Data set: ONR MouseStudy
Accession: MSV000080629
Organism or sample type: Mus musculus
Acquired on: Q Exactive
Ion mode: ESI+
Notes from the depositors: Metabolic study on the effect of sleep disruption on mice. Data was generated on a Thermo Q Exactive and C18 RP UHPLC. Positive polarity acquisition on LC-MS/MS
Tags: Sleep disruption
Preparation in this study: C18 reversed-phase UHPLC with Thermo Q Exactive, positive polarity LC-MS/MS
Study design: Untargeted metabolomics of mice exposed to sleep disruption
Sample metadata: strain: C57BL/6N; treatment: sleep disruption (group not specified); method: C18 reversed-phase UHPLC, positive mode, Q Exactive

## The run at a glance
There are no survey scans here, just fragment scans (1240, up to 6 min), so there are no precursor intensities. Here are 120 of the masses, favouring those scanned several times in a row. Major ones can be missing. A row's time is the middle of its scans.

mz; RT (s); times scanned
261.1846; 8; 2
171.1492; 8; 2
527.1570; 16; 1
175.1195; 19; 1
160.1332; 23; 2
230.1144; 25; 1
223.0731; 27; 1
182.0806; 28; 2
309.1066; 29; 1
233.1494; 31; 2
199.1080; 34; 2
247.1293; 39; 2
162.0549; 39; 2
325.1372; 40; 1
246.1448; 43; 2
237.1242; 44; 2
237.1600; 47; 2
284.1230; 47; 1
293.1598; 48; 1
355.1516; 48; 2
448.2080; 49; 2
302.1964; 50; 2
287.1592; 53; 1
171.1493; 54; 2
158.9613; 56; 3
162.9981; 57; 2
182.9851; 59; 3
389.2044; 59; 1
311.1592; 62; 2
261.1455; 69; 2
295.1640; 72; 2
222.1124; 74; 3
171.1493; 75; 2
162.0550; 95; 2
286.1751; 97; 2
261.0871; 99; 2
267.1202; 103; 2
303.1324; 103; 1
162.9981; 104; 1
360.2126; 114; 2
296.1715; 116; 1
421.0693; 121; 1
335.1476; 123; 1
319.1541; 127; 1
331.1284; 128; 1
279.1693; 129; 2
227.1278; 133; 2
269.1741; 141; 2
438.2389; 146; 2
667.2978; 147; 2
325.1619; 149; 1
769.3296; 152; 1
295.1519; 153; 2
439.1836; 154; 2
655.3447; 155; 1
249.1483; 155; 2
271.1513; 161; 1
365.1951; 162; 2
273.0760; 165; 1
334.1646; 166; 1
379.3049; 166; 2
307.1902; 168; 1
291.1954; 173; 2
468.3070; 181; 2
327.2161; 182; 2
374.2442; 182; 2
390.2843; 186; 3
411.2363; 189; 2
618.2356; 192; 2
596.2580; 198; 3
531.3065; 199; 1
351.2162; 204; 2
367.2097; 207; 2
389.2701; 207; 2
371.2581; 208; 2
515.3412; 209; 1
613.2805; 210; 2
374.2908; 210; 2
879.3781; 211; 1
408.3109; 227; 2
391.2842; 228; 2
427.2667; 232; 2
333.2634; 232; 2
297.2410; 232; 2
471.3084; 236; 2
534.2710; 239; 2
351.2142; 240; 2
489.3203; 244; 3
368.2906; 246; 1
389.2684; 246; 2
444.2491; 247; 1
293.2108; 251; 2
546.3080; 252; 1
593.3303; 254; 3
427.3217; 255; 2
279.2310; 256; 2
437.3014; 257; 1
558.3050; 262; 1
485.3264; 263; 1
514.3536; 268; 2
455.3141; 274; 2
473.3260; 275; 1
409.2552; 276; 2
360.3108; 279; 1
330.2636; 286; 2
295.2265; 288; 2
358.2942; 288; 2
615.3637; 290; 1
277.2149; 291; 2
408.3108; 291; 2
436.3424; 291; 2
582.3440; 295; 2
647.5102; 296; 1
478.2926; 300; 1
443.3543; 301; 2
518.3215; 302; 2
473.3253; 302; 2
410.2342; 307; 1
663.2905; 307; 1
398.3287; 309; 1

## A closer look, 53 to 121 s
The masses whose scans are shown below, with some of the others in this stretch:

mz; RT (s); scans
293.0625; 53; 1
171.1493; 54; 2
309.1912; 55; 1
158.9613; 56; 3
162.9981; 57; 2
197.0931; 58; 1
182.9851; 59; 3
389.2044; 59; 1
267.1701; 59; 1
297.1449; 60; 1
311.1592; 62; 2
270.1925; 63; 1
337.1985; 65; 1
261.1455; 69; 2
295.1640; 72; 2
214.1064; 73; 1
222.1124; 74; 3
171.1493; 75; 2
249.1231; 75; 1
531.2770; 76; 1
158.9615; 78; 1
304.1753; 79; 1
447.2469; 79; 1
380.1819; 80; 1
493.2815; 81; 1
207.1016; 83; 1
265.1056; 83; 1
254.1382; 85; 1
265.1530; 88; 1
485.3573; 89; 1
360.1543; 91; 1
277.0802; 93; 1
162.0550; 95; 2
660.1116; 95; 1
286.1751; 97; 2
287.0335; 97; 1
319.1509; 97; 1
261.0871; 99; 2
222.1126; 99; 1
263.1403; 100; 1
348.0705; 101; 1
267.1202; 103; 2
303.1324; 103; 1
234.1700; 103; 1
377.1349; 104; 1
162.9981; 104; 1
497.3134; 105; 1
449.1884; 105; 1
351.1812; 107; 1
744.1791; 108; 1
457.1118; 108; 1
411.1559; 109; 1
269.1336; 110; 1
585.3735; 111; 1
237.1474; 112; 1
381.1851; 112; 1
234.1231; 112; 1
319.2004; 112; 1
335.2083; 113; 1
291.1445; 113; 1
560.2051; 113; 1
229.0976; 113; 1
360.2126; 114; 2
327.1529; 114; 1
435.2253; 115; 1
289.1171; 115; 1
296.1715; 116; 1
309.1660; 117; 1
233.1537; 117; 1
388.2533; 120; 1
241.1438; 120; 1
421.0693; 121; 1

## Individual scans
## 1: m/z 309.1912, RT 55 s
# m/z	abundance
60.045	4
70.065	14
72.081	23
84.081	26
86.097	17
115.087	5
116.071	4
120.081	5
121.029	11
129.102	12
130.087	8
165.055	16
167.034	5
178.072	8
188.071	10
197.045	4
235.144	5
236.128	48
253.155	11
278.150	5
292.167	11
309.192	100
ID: Ion formula probably C15H25N4O3+.
Peaks:
  60.045 C2H6NO+
  70.065 C4H8N+
  72.081 C4H10N+
  84.081 C5H10N+
  86.097 C5H12N+
  115.087 C5H11N2O+
  116.071 C5H10NO2+
  120.081 C8H10N+
  121.029 C7H5O2+
  129.102 C6H13N2O+
  130.087 C6H12NO2+
  165.055 C9H9O3+
  235.144 C13H19N2O2+
  236.128 C13H18NO3+
  253.155 C13H21N2O3+
  278.150 C14H20N3O3+
  292.167 C15H22N3O3+
  309.192 C15H25N4O3+ (precursor)

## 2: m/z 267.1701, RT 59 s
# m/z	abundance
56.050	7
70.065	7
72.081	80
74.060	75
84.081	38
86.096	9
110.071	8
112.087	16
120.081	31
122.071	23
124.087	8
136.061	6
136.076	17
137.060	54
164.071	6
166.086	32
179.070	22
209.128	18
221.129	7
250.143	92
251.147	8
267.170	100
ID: Ion formula C14H23N2O3+; adduct and structure open. Class: Phenols.
Peaks:
  56.050 C3H6N+
  70.065 C4H8N+
  72.081 C4H10N+
  74.060 C3H8NO+
  84.081 C5H10N+
  86.096 C5H12N+
  120.081 C8H10N+
  136.076 C8H10NO+
  137.060 C8H9O2+
  164.071 C9H10NO2+
  166.086 C9H12NO2+
  179.070 C10H11O3+
  209.128 C11H17N2O2+
  221.129 C12H17N2O2+
  250.143 C14H20NO3+
  267.170 C14H23N2O3+ (precursor)

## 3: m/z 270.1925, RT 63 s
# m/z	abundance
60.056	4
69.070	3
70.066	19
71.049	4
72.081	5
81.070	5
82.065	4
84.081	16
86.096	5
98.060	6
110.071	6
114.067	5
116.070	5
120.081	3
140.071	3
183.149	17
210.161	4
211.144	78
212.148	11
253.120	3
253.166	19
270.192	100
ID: Likely formula C12H23N5O2 ([M+H]+, ion C12H24N5O2+). Class: Carboxylic acids and derivatives.
Ranked candidates for C12H23N5O2 [M+H]+:
  cyclo(L-Leu-Arg), CC(C)CC1NC(=O)C(CCCNC(=N)N)NC1=O: 36%
  CCC(C)C1NC(=O)C(CCCNC(=N)N)NC1=O (in silico): 8%
  other: 56%
Peaks:
  69.070 C5H9+
  70.066 C4H8N+
  71.049 C4H7O+
  72.081 C4H10N+
  81.070 C6H9+
  82.065 C5H8N+
  84.081 C5H10N+
  86.096 C5H12N+
  98.060 C5H8NO+
  110.071 C5H8N3+
  114.067 C4H8N3O+
  116.070 C5H10NO2+
  140.071 C7H10NO2+
  183.149 C10H19N2O+
  210.161 C11H20N3O+
  211.144 C11H19N2O2+
  253.166 C12H21N4O2+
  270.192 C12H24N5O2+ (precursor)

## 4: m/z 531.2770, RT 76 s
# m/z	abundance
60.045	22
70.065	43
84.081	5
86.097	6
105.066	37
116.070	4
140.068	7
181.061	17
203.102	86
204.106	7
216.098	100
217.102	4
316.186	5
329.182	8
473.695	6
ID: Likely formula C22H38N6O9 ([M+H]+, ion C22H39N6O9+). Class: Polypeptides.
Peaks:
  60.045 C2H6NO+
  70.065 C4H8N+
  84.081 C5H10N+
  86.097 C5H12N+
  105.066 C3H9N2O2+
  181.061 C8H9N2O3+
  203.102 C8H15N2O4+
  216.098 C8H14N3O4+
  316.186 C14H26N3O5+

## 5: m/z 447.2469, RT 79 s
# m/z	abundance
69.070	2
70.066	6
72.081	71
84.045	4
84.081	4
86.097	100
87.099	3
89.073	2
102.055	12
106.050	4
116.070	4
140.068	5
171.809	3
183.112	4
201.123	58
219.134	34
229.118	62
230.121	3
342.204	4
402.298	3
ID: Likely formula C19H34N4O8 ([M+H]+, ion C19H35N4O8+).
Ranked candidates for C19H34N4O8 [M+H]+:
  CCC(C)C(NC(=O)C(CCC(=O)O)NC(=O)C(N)C(C)C)C(=O)NC(CO)C(=O)O (in silico): 16%
  other: 84%
Peaks:
  70.066 C4H8N+
  72.081 C4H10N+
  86.097 C5H12N+
  102.055 C4H8NO2+
  106.050 C3H8NO3+
  116.070 C5H10NO2+
  201.123 C9H17N2O3+
  219.134 C9H19N2O4+
  229.118 C10H17N2O4+

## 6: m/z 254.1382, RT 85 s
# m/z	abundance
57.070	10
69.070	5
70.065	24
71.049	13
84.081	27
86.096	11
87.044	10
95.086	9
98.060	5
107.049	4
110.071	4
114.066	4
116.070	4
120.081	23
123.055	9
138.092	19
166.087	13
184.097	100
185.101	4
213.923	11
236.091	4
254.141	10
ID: Ion formula probably C13H20NO4+.
Peaks:
  57.070 C4H9+
  69.070 C5H9+
  70.065 C4H8N+
  71.049 C4H7O+
  84.081 C5H10N+
  86.096 C5H12N+
  87.044 C4H7O2+
  95.086 C7H11+
  98.060 C5H8NO+
  107.049 C7H7O+
  120.081 C8H10N+
  138.092 C8H12NO+
  166.087 C9H12NO2+
  184.097 C9H14NO3+
  254.141 C13H20NO4+ (precursor)

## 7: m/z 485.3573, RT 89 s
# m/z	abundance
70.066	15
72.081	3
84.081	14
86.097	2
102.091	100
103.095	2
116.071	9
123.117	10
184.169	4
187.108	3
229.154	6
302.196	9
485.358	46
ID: Likely formula C26H48N2O6 ([M+H]+, ion C26H49N2O6+).
Ranked candidates for C26H48N2O6 [M+H]+:
  CC1(C)CC(OC(=O)CCC(=O)OC2CC(C)(C)N(CCO)C(C)(C)C2)CC(C)(C)N1CCO: 45%
  CC1(C)CC(C(CC(=O)O)(C(=O)O)C2CC(C)(C)N(CCO)C(C)(C)C2)CC(C)(C)N1CCO: 9%
  CCON1C(C)(C)CC(OC(=O)CCC(=O)OC2CC(C)(C)N(OCC)C(C)(C)C2)CC1(C)C: 9%
  CON1C(C)(C)CC(OC(=O)CCCCC(=O)OC2CC(C)(C)N(OC)C(C)(C)C2)CC1(C)C: 6%
  CC(O)N1C(C)(C)CC(OC(=O)CCC(=O)OC2CC(C)(C)N(C(C)O)C(C)(C)C2)CC1(C)C: 4%
  other: 27%
Peaks:
  70.066 C4H8N+
  84.081 C5H10N+
  102.091 C5H12NO+
  116.071 C5H10NO2+
  123.117 C9H15+
  184.169 C11H22NO+
  229.154 C11H21N2O3+
  302.196 C15H28NO5+
  485.358 C26H49N2O6+ (precursor)

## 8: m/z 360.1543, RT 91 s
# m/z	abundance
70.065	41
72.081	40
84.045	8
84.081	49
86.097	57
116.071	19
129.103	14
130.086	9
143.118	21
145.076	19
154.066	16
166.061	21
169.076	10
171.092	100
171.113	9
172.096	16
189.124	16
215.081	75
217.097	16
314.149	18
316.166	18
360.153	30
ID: Likely formula C18H21N3O5 ([M+H]+, ion C18H22N3O5+).
Ranked candidates for C18H21N3O5 [M+H]+:
  CC(C)C(NC(=O)C1Cc2c([nH]c3ccccc23)C(C(=O)O)N1)C(=O)O (in silico): 10%
  other: 90%
Peaks:
  70.065 C4H8N+
  72.081 C4H10N+
  84.045 C4H6NO+
  84.081 C5H10N+
  86.097 C5H12N+
  116.071 C5H10NO2+
  129.103 C6H13N2O+
  130.086 C6H12NO2+
  143.118 C7H15N2O+
  145.076 C9H9N2+
  154.066 C11H8N+
  166.061 C7H8N3O2+
  169.076 C11H9N2+
  171.092 C11H11N2+
  171.113 C8H15N2O2+
  189.124 C8H17N2O3+
  215.081 C12H11N2O2+
  217.097 C12H13N2O2+
  314.149 C17H20N3O3+
  316.166 C17H22N3O3+
  360.153 C18H22N3O5+ (precursor)

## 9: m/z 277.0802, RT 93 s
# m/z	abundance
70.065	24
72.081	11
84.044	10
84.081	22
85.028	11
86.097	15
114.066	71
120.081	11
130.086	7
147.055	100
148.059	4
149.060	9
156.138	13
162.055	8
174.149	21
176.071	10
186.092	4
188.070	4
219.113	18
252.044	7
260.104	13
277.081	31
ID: Low-mass fragments fit 120.081 C8H10N+, 86.097 C5H12N+, 85.028 C4H5O2+, 84.081 C5H10N+, 84.044 C4H6NO+, 72.081 C4H10N+, 70.065 C4H8N+.

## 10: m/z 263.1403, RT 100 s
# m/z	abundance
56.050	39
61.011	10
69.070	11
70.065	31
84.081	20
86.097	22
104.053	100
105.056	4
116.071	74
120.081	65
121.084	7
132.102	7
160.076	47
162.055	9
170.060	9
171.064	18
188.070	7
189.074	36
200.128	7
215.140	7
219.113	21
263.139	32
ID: Likely formula C11H22N2O3S ([M+H]+, ion C11H23N2O3S+). Class: Carboxylic acids and derivatives.
Ranked candidates for C11H22N2O3S [M+H]+:
  methionylisoleucine, CCC(C)C(NC(=O)C(N)CCSC)C(=O)O: 18%
  Met-Leu, CSCCC(N)C(=O)NC(CC(C)C)C(=O)O: 6%
  other: 76%
Peaks:
  56.050 C3H6N+
  61.011 C2H5S+
  69.070 C5H9+
  70.065 C4H8N+
  84.081 C5H10N+
  86.097 C5H12N+
  104.053 C4H10NS+
  116.071 C5H10NO2+
  120.081 C8H10N+
  132.102 C6H14NO2+
  200.128 C10H18NO3+
  215.140 C10H19N2O3+

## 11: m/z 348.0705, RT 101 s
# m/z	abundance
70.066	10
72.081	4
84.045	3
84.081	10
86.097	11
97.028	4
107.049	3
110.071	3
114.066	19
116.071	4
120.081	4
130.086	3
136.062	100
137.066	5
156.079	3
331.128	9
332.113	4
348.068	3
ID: Ion formula C10H15N5O7P+; adduct and structure open.
Peaks:
  70.066 C4H8N+
  84.081 C5H10N+
  86.097 C5H12N+
  114.066 C4H8N3O+
  136.062 C5H6N5+
  348.068 C10H15N5O7P+ (precursor)

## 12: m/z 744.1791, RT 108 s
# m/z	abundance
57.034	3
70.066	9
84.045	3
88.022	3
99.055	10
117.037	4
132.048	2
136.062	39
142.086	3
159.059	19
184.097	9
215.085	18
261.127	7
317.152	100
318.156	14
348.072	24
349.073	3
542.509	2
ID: Ion formula C24H40N7O14P2S+; adduct and structure open. Class: Fatty Acyls.
Peaks:
  70.066 C4H8N+
  99.055 C4H7N2O+
  117.037 C5H9OS+
  136.062 C5H6N5+
  159.059 C6H11N2OS+

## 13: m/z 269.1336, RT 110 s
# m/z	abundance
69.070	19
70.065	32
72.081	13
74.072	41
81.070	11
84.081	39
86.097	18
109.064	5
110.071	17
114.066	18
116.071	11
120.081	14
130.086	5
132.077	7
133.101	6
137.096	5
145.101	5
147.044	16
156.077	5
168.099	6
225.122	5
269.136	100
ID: Low-mass fragments fit 145.101 C11H13+, 133.101 C10H13+, 120.081 C8H10N+, 116.071 C5H10NO2+, 86.097 C5H12N+, 84.081 C5H10N+, 81.070 C6H9+, 74.072 C2H8N3+, 72.081 C4H10N+, 70.065 C4H8N+, 69.070 C5H9+.

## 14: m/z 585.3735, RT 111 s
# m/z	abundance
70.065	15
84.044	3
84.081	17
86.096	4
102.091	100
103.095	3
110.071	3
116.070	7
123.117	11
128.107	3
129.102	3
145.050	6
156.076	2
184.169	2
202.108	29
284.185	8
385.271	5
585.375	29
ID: Ion formula probably C30H53N2O9+.
Ranked candidates for C30H52N2O9 [M+H]+:
  CC1(C)CC(OC(=O)CCC(=O)OC2CC(C)(C)N(CCOC(=O)CCC(=O)O)C(C)(C)C2)CC(C)(C)N1CCO (in silico): 10%
  other: 90%
Peaks:
  70.065 C4H8N+
  84.081 C5H10N+
  102.091 C5H12NO+
  116.070 C5H10NO2+
  123.117 C9H15+
  145.050 C6H9O4+
  202.108 C9H16NO4+
  284.185 C15H26NO4+
  385.271 C20H37N2O5+
  585.375 C30H53N2O9+ (precursor)

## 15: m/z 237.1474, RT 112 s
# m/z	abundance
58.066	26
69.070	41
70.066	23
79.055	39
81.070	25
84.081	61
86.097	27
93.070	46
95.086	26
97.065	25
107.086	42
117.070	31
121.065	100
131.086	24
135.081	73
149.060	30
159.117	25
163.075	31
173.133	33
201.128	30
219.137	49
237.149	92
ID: Precursor loses H2O to 219.137, 2 H2O to 201.128. Low-mass fragments fit 173.133 C13H17+, 159.117 C12H15+, 131.086 C10H11+, 117.070 C9H9+, 107.086 C8H11+, 95.086 C7H11+, 93.070 C7H9+, 86.097 C5H12N+, 84.081 C5H10N+, 81.070 C6H9+, 79.055 C6H7+, 70.066 C4H8N+, 69.070 C5H9+, 58.066 C3H8N+.

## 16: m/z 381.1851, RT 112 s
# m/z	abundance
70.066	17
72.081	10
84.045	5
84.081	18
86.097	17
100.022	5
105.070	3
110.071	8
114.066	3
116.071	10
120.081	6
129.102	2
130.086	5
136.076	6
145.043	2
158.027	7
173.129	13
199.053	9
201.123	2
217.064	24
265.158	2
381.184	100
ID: Low-mass fragments fit 120.081 C8H10N+, 116.071 C5H10NO2+, 105.070 C8H9+, 86.097 C5H12N+, 84.081 C5H10N+, 84.045 C4H6NO+, 72.081 C4H10N+, 70.066 C4H8N+.

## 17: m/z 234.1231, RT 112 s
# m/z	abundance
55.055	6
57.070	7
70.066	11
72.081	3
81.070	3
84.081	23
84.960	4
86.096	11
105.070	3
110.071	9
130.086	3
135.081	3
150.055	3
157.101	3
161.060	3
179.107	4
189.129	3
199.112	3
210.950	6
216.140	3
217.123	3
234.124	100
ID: Ion formula probably C12H16N3O2+. A better scan would help confirm this.
Peaks:
  55.055 C4H7+
  57.070 C4H9+
  70.066 C4H8N+
  72.081 C4H10N+
  81.070 C6H9+
  84.081 C5H10N+
  86.096 C5H12N+
  105.070 C8H9+
  110.071 C5H8N3+
  130.086 C6H12NO2+
  135.081 C9H11O+
  150.055 C8H8NO2+
  161.060 C10H9O2+
  179.107 C11H15O2+
  199.112 C12H13N3+•
  234.124 C12H16N3O2+ (precursor)

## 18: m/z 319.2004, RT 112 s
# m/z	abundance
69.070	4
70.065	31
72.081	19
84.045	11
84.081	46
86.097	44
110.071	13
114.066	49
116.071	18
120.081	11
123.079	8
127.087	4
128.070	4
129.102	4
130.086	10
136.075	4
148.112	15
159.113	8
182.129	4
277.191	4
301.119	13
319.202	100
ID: Ion formula probably C18H27N2O3+.
Peaks:
  69.070 C5H9+
  70.065 C4H8N+
  72.081 C4H10N+
  84.045 C4H6NO+
  84.081 C5H10N+
  86.097 C5H12N+
  116.071 C5H10NO2+
  120.081 C8H10N+
  127.087 C6H11N2O+
  128.070 C6H10NO2+
  129.102 C6H13N2O+
  130.086 C6H12NO2+
  136.075 C8H10NO+
  148.112 C10H14N+
  159.113 C7H15N2O2+
  277.191 C16H25N2O2+
  319.202 C18H27N2O3+ (precursor)

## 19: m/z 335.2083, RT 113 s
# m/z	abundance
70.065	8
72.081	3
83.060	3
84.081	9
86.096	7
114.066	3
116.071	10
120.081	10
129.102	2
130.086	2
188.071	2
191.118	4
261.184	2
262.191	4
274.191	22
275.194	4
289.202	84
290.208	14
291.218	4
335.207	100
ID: Ion formula probably C17H27N4O3+. A better scan would help confirm this.
Peaks:
  70.065 C4H8N+
  84.081 C5H10N+
  86.096 C5H12N+
  116.071 C5H10NO2+
  120.081 C8H10N+
  191.118 C11H15N2O+
  262.191 C15H24N3O+
  274.191 C16H24N3O+
  289.202 C16H25N4O+
  291.218 C16H27N4O+
  335.207 C17H27N4O3+ (precursor)

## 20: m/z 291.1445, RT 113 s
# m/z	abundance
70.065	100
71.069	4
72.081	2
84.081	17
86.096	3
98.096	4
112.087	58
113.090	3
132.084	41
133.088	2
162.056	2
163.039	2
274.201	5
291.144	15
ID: Low-mass fragments fit 84.081 C5H10N+, 70.065 C4H8N+.

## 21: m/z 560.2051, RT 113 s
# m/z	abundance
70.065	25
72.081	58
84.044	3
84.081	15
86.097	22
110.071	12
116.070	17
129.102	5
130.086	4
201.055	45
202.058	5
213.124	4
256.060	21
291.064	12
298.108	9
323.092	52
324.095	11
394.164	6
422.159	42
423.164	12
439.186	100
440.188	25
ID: Low-mass fragments fit 116.070 C5H10NO2+, 86.097 C5H12N+, 84.081 C5H10N+, 72.081 C4H10N+, 70.065 C4H8N+.

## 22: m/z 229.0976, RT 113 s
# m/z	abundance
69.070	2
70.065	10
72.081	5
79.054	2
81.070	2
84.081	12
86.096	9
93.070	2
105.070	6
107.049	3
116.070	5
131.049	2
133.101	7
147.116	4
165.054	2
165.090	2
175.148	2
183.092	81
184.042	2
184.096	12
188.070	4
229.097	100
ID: Ion formula probably C13H13N2O2+.
Ranked candidates for C13H12N2O2 [M+H]+:
  CC1=NC(C(=O)O)Cc2c1[nH]c1ccccc21: 31%
  other: 69%
Peaks:
  70.065 C4H8N+
  105.070 C8H9+
  133.101 C10H13+
  183.092 C12H11N2+
  188.070 C11H10NO2+
  229.097 C13H13N2O2+ (precursor)

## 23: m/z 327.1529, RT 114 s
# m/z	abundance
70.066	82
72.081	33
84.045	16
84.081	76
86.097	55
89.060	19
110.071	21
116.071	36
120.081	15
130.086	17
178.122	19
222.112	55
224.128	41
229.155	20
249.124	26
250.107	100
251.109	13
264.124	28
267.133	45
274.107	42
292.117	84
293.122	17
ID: Ranked ion formulas (unconfirmed): C15H23N2O6+ 0.08. Precursor loses H2O + NH3 to 292.117, C2H4O2 to 267.133. Low-mass fragments fit 120.081 C8H10N+, 116.071 C5H10NO2+, 89.060 C4H9O2+, 86.097 C5H12N+, 84.081 C5H10N+, 84.045 C4H6NO+, 72.081 C4H10N+, 70.066 C4H8N+.

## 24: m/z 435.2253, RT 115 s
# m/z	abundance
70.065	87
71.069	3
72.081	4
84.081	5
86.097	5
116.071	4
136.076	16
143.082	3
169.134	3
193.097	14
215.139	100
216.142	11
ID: Likely formula C21H30N4O6 ([M+H]+, ion C21H31N4O6+). Class: Polypeptides.
Ranked candidates for C21H30N4O6 [M+H]+:
  CC(C)C(NC(=O)C1CCCN1C(=O)C(Cc1ccc(O)cc1)NC(=O)CN)C(=O)O (in silico): 21%
  other: 79%
Peaks:
  70.065 C4H8N+
  84.081 C5H10N+
  86.097 C5H12N+
  136.076 C8H10NO+
  193.097 C10H13N2O2+
  215.139 C10H19N2O3+

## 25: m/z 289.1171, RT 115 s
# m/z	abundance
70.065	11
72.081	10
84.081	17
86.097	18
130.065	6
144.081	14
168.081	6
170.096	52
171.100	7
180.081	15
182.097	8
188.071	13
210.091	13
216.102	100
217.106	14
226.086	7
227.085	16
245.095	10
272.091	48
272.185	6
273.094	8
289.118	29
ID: [M+H]+ of C15H16N2O4; best candidate, uncertain: O=C(O)CCC1NC(C(=O)O)Cc2c1[nH]c1ccccc21. Class: Harmala alkaloids.
Ranked candidates for C15H16N2O4 [M+H]+:
  O=C(O)CCC1NC(C(=O)O)Cc2c1[nH]c1ccccc21: 55%
  O=C(O)CCC1(C(=O)O)NCCc2c1[nH]c1ccccc21: 4%
  other: 41%
Peaks:
  70.065 C4H8N+
  72.081 C4H10N+
  84.081 C5H10N+
  86.097 C5H12N+
  130.065 C9H8N+
  144.081 C10H10N+
  168.081 C12H10N+
  170.096 C12H12N+
  180.081 C13H10N+
  182.097 C13H12N+
  188.071 C11H10NO2+
  210.091 C14H12NO+
  216.102 C13H14NO2+
  226.086 C14H12NO2+
  272.091 C15H14NO4+
  289.118 C15H17N2O4+ (precursor)

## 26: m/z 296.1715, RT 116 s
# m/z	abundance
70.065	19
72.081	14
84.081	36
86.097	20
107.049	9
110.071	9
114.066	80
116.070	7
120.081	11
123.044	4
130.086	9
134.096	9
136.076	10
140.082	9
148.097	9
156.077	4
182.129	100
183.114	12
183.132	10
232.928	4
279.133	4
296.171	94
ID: Low-mass fragments fit 148.097 C6H14NO3+, 134.096 C9H12N+, 120.081 C8H10N+, 116.070 C5H10NO2+, 86.097 C5H12N+, 84.081 C5H10N+, 72.081 C4H10N+, 70.065 C4H8N+.

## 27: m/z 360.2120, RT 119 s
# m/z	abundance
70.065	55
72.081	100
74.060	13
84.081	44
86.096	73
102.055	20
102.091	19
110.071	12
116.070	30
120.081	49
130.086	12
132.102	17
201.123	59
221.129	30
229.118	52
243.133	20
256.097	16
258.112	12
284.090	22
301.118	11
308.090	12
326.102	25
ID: Tentatively Glu-Ile-Val, CCC(C)C(NC(=O)C(N)CCC(=O)O)C(=O)NC(C(=O)O)C(C)C or a related isomer (C16H29N3O6, [M+H]+). A better scan would help confirm this.
Ranked candidates for C16H29N3O6 [M+H]+:
  Glu-Ile-Val, CCC(C)C(NC(=O)C(N)CCC(=O)O)C(=O)NC(C(=O)O)C(C)C: 31%
  Glu-Leu-Val, CC(C)CC(NC(=O)C(N)CCC(=O)O)C(=O)NC(C(=O)O)C(C)C: 8%
  other: 61%
Peaks:
  70.065 C4H8N+
  72.081 C4H10N+
  74.060 C3H8NO+
  84.081 C5H10N+
  86.096 C5H12N+
  102.055 C4H8NO2+
  102.091 C5H12NO+
  110.071 C5H8N3+
  116.070 C5H10NO2+
  120.081 C8H10N+
  130.086 C6H12NO2+
  132.102 C6H14NO2+
  201.123 C9H17N2O3+
  229.118 C10H17N2O4+
  243.133 C11H19N2O4+

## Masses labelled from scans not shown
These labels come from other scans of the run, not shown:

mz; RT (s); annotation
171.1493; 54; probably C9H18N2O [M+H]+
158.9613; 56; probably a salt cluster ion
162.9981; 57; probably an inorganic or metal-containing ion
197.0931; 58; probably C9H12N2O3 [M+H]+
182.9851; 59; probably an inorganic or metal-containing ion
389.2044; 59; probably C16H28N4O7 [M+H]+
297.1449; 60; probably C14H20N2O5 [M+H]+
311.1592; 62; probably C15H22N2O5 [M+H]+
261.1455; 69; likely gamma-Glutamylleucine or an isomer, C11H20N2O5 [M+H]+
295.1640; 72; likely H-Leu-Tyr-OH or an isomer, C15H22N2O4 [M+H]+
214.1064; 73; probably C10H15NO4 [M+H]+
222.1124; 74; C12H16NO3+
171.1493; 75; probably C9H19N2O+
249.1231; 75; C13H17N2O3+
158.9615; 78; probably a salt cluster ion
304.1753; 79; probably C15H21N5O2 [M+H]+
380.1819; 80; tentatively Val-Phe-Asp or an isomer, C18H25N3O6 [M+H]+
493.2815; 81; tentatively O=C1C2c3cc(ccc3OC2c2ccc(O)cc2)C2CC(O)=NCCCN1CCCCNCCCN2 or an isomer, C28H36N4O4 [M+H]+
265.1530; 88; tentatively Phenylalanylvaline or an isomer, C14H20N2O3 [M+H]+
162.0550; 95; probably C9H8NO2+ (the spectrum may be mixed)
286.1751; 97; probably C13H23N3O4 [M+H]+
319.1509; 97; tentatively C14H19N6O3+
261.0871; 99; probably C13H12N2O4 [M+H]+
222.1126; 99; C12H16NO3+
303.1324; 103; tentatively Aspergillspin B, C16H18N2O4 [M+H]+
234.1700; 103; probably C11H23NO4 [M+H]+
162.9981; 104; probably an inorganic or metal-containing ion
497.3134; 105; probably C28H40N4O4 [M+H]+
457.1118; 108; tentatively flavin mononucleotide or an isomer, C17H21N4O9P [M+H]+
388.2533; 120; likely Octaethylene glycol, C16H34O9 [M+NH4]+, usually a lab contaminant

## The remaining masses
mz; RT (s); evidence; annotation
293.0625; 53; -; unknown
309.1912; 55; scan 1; tentatively C15H25N4O3+
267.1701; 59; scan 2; C14H23N2O3+
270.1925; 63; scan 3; probably C12H23N5O2 [M+H]+
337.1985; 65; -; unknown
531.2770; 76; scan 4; probably C22H38N6O9 [M+H]+
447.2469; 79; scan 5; probably C19H34N4O8 [M+H]+
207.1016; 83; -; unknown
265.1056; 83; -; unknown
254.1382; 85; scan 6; tentatively C13H20NO4+
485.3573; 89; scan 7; probably C26H48N2O6 [M+H]+
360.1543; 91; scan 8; probably C18H21N3O5 [M+H]+
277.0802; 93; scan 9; unknown
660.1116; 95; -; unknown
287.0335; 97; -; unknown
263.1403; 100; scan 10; probably C11H22N2O3S [M+H]+
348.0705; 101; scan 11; C10H15N5O7P+
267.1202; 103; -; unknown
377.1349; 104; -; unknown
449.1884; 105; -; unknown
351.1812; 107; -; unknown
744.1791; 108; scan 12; C24H40N7O14P2S+
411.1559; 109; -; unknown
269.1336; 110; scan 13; unknown
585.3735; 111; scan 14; tentatively C30H53N2O9+
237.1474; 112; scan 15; unknown
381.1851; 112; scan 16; unknown
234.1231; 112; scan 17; tentatively C12H16N3O2+
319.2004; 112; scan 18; tentatively C18H27N2O3+
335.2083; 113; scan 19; tentatively C17H27N4O3+
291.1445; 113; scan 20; unknown
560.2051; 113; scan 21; unknown
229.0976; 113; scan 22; tentatively C13H13N2O2+
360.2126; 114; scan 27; tentatively Glu-Ile-Val or an isomer, C16H29N3O6 [M+H]+
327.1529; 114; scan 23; unknown
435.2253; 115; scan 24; probably C21H30N4O6 [M+H]+
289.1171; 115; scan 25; tentatively O=C(O)CCC1NC(C(=O)O)Cc2c1[nH]c1ccccc21, C15H16N2O4 [M+H]+
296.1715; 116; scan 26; unknown
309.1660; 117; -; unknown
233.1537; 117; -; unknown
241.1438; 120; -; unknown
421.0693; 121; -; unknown